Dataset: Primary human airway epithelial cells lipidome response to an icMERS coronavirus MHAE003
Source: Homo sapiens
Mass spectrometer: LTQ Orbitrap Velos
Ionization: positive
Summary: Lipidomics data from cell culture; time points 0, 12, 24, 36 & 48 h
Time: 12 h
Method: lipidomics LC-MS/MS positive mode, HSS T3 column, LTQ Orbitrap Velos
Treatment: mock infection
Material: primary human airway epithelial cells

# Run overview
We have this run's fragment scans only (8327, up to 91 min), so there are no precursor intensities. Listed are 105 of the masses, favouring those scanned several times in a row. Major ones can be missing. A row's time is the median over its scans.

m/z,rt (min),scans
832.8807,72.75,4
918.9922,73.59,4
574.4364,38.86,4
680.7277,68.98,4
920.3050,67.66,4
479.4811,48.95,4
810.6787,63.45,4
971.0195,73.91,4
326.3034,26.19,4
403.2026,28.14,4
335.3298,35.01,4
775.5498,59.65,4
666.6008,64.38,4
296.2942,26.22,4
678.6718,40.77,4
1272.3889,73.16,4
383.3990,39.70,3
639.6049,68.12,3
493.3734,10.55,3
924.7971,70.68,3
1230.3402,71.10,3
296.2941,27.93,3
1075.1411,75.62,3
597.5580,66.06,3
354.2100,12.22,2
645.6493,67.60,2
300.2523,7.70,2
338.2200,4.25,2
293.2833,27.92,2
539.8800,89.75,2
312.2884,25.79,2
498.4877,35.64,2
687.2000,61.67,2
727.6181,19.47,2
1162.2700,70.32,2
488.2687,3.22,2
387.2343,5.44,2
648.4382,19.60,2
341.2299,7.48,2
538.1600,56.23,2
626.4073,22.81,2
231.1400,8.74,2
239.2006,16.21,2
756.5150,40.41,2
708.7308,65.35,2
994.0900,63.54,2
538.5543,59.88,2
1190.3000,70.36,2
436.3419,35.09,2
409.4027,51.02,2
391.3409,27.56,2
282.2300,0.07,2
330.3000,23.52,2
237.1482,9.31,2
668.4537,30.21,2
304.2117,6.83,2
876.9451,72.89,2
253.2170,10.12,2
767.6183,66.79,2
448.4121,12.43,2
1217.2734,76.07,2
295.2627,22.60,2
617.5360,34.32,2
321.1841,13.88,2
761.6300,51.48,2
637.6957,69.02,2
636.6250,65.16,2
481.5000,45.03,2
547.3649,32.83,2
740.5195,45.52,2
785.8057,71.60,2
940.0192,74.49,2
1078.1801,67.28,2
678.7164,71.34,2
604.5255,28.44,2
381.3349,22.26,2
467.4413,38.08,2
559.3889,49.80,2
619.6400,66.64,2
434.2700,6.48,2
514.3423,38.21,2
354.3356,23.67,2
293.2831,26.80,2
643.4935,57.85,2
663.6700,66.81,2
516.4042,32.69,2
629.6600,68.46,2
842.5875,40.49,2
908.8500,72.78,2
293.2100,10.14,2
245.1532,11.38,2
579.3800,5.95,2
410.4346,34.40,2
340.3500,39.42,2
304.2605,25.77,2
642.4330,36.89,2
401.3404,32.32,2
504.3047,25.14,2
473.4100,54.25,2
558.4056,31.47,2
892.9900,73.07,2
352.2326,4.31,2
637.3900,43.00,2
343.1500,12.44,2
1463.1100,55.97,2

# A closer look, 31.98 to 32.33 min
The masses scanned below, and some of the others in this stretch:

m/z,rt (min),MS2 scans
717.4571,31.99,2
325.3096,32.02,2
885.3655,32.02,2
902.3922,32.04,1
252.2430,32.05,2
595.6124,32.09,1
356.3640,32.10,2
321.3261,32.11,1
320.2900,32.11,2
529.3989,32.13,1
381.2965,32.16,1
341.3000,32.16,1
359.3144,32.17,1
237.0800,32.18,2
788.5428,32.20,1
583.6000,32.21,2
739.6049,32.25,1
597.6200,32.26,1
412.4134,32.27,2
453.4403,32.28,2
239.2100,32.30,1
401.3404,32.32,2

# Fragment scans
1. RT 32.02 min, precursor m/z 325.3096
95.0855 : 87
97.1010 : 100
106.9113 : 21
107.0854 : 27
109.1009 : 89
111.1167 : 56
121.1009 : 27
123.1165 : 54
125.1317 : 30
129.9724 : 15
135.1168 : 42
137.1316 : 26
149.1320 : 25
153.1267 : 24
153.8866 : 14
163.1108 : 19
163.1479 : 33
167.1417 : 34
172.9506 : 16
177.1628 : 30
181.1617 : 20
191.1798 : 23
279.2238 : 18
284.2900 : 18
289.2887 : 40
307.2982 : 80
Likely formula C21H40O2 ([M+H]+, ion C21H41O2+). (p = 0.79).
Peaks: 307.2982: C21H39O+ loss of H2O; 289.2887: C21H37+ loss of 2 H2O; 177.1628: C13H21+; 167.1417: C11H19O+; 163.1479: C12H19+; 153.1267: C10H17O+; 149.1320: C11H17+; 137.1316: C10H17+; 135.1168: C10H15+; 125.1317: C9H17+; 123.1165: C9H15+; 121.1009: C9H13+; 111.1167: C8H15+; 109.1009: C8H13+; 107.0854: C8H11+; 97.1010: C7H13+; 95.0855: C7H11+

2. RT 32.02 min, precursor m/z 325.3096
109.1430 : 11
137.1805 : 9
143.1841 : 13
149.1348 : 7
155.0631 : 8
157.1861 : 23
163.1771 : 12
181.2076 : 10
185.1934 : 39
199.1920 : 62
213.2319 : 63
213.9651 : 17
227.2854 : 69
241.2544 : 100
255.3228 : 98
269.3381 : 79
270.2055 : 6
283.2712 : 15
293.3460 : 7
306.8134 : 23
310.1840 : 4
The ion is C21H41O2+. A better scan would help confirm this. Much of the strong signal is not assigned to this ion.

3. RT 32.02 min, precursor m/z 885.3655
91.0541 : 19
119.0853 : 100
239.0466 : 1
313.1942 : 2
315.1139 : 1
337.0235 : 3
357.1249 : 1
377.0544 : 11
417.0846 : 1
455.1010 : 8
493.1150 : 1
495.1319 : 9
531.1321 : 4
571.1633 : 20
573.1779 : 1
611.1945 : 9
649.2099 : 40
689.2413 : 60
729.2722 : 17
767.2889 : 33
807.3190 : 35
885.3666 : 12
Tentatively CC(C)(c1ccccc1)c1ccc(OP2(=O)OCC3(CO2)COP(=O)(Oc2ccc(C(C)(C)c4ccccc4)cc2C(C)(C)c2ccccc2)OC3)c(C(C)(C)c2ccccc2)c1 (C53H58O8P2, [M+H]+). (p = 0.70).
Possible structures for C53H58O8P2 [M+H]+ (probability): CC(C)(c1ccccc1)c1ccc(OP2(=O)OCC3(CO2)COP(=O)(Oc2ccc(C(C)(C)c4ccccc4)cc2C(C)(C)c2ccccc2)OC3)c(C(C)(C)c2ccccc2)c1, p=0.70; none of these, p=0.30
Peaks: 885.3666: C53H59O8P2+ (precursor); 807.3190: C47H53O8P2+ loss of C6H6; 729.2722: C41H47O8P2+; 119.0853: C9H11+; 91.0541: C7H7+

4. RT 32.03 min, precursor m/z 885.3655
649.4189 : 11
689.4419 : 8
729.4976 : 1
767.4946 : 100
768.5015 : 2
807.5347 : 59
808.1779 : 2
Ion formula probably C53H59O8P2+. A better scan would help confirm this. Much of the strong signal is not assigned to this ion.

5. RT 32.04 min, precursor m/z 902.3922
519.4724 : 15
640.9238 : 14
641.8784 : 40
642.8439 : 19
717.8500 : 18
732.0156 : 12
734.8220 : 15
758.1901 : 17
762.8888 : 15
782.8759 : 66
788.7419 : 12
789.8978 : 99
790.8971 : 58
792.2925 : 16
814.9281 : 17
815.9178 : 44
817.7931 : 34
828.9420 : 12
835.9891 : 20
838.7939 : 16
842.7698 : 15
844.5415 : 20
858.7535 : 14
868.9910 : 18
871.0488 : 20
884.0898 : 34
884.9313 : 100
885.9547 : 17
Ion formula probably C53H62NO8P2+. Another ion of the same compound would help confirm this. Much of the strong signal is not assigned to this ion.

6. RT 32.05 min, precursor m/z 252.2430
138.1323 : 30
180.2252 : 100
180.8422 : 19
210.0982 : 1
The ion is C15H30N3+. A better scan would help confirm this. Much of the strong signal is not assigned to this ion.

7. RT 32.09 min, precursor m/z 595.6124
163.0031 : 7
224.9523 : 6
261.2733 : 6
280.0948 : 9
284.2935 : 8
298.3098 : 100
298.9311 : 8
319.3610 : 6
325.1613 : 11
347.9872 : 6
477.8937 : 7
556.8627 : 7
Ion formula probably C38H79N2O2+. (p = 0.79).
Peaks: 298.3098: C19H40NO+; 284.2935: C18H38NO+

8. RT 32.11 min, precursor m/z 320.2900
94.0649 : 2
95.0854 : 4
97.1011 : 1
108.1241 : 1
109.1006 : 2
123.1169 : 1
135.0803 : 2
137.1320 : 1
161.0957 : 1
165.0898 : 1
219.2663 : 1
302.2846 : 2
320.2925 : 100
Ranked ion formulas (unconfirmed): C16H38N3O3+, score 0.08. Small ions: 109.1006 C8H13+, 97.1011 C7H13+, 95.0854 C7H11+, 94.0649 C6H8N+.

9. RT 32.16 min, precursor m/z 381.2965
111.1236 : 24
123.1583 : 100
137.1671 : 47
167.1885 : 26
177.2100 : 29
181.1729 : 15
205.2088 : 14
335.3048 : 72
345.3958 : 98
Ion formula probably C21H42NaO4+. A better scan would help confirm this.

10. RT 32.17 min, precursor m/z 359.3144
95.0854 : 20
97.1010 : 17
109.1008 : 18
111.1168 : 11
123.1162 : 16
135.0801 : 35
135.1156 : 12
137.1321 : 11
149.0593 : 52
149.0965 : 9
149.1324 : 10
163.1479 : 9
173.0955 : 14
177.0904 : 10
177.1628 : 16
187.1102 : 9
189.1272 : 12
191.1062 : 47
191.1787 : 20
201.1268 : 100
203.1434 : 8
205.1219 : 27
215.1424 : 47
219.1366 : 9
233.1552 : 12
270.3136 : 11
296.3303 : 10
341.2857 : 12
The ion is C21H43O4+.

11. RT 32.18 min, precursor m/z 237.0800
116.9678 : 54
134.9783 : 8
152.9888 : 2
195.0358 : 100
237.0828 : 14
Reads as inorganic or metal-containing ion. (p = 0.93)

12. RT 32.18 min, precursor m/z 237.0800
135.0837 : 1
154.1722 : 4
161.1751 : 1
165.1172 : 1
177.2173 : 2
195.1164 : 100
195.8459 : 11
Ion formula probably C10H13N4OS+. A better scan would help confirm this. Much of the strong signal is not assigned to this ion.

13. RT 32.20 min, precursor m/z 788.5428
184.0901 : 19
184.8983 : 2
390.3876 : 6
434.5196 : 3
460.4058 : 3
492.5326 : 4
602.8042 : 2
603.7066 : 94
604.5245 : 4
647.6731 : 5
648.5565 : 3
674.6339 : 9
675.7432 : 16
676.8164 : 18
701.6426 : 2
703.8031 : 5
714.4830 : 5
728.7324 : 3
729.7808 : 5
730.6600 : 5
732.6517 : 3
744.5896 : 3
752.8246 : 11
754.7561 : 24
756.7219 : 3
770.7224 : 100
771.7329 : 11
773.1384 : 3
Ion formula probably C42H79NO10P+. Much of the strong signal is not assigned to this ion.

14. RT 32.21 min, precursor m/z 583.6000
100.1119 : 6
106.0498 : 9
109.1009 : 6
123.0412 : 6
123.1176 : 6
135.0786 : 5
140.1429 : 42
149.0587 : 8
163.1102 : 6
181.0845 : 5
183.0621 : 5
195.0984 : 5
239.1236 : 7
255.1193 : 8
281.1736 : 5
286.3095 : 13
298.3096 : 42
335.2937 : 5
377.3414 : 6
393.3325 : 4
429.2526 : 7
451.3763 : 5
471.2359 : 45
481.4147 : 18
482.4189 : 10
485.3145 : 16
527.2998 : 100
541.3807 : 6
Small ions: 140.1429 C9H18N+, 123.1176 C9H15+, 109.1009 C8H13+, 106.0498 C3H8NO3+, 100.1119 C6H14N+.

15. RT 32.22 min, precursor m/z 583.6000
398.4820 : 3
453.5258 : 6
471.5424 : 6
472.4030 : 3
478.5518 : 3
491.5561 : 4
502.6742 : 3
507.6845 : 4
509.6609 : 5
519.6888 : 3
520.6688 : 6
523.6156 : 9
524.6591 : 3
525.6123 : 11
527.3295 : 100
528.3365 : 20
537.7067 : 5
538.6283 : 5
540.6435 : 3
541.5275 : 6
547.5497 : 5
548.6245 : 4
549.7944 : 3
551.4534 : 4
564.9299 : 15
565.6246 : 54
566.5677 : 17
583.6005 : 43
Reads as inorganic or metal-containing ion. (p = 0.65)

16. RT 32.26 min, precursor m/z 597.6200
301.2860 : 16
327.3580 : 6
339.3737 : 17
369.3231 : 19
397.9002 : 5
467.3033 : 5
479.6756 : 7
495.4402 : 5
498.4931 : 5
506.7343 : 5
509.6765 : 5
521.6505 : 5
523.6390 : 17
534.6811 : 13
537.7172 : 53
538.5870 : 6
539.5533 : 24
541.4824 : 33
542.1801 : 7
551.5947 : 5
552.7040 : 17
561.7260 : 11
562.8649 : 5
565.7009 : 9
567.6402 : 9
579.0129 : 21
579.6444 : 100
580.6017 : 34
Reads as inorganic or metal-containing ion. (p = 0.65)

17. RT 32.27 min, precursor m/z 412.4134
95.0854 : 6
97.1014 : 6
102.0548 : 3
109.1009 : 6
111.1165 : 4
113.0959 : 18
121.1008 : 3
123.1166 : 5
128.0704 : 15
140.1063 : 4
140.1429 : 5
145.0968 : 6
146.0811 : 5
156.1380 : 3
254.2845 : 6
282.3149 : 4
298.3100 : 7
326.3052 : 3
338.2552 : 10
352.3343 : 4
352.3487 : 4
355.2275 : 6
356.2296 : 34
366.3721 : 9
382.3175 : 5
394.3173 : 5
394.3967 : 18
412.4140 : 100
Ion formula probably C26H54NO2+.

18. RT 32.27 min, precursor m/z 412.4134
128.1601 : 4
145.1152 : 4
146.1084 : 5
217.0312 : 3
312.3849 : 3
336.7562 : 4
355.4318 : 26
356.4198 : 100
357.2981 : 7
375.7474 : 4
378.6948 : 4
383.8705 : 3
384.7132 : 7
Ion formula probably C26H54NO2+. A better scan would help confirm this. Much of the strong signal is not assigned to this ion.

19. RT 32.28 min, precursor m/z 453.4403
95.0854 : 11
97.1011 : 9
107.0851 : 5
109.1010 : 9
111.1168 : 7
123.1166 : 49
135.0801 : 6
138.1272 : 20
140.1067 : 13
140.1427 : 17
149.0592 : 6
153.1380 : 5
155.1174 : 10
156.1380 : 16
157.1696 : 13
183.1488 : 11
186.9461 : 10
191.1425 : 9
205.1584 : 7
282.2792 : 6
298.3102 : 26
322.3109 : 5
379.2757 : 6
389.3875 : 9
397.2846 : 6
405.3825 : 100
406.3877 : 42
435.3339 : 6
Small ions: 157.1696 C9H21N2+, 140.1427 C9H18N+, 138.1272 C9H16N+, 123.1166 C9H15+, 111.1168 C8H15+, 109.1010 C8H13+, 107.0851 C8H11+, 97.1011 C7H13+, 95.0854 C7H11+.

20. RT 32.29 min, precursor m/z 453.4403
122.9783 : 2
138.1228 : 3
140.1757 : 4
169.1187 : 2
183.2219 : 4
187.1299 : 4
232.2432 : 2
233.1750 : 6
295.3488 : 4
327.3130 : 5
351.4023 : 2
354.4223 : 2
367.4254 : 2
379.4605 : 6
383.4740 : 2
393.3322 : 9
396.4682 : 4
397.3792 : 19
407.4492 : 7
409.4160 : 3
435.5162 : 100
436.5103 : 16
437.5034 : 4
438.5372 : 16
Ion formula probably C28H57N2O2+. Another ion of the same compound would help confirm this.

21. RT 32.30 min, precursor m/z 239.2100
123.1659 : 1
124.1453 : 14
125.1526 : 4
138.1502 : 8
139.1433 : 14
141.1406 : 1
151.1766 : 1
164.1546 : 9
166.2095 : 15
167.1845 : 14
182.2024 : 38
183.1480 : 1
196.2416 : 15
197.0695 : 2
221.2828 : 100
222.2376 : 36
Ion formula probably C14H27N2O+. A better scan would help confirm this. Much of the strong signal is not assigned to this ion.

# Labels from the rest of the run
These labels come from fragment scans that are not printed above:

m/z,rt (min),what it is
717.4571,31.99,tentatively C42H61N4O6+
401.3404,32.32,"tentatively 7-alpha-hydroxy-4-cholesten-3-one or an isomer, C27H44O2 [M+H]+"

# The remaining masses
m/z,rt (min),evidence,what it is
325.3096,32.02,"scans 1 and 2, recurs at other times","probably C21H40O2 [M+H]+ (perhaps background, or a peak's tail)"
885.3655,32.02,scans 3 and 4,"tentatively CC(C)(c1ccccc1)c1ccc(OP2(=O)OCC3(CO2)COP(=O)(Oc2ccc(C(C)(C)c4ccccc4)cc2C(C)(C)c2ccccc2)OC3)c(C(C)(C)c2ccccc2)c1, C53H58O8P2 [M+H]+, usually a lab contaminant"
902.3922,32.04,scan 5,tentatively C53H62NO8P2+ (the spectrum may be mixed)
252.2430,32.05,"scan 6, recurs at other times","probably C15H30N3+ (the spectrum may be mixed) (perhaps background, or a peak's tail)"
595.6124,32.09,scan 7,tentatively C38H79N2O2+
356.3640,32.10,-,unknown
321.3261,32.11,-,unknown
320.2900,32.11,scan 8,unknown
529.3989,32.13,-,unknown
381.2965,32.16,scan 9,tentatively C21H42NaO4+
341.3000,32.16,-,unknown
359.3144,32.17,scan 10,probably C21H43O4+
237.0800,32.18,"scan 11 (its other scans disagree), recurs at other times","probably an inorganic or metal-containing ion (perhaps background, or a peak's tail)"
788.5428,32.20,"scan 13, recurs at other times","tentatively C42H79NO10P+ (the spectrum may be mixed) (perhaps background, or a peak's tail)"
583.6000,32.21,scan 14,unknown
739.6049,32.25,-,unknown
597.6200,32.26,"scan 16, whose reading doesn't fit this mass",unknown
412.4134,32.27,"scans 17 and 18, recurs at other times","tentatively C26H54NO2+ (perhaps background, or a peak's tail)"
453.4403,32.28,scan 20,tentatively C28H57N2O2+
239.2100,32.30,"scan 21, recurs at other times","tentatively C14H27N2O+ (the spectrum may be mixed) (perhaps background, or a peak's tail)"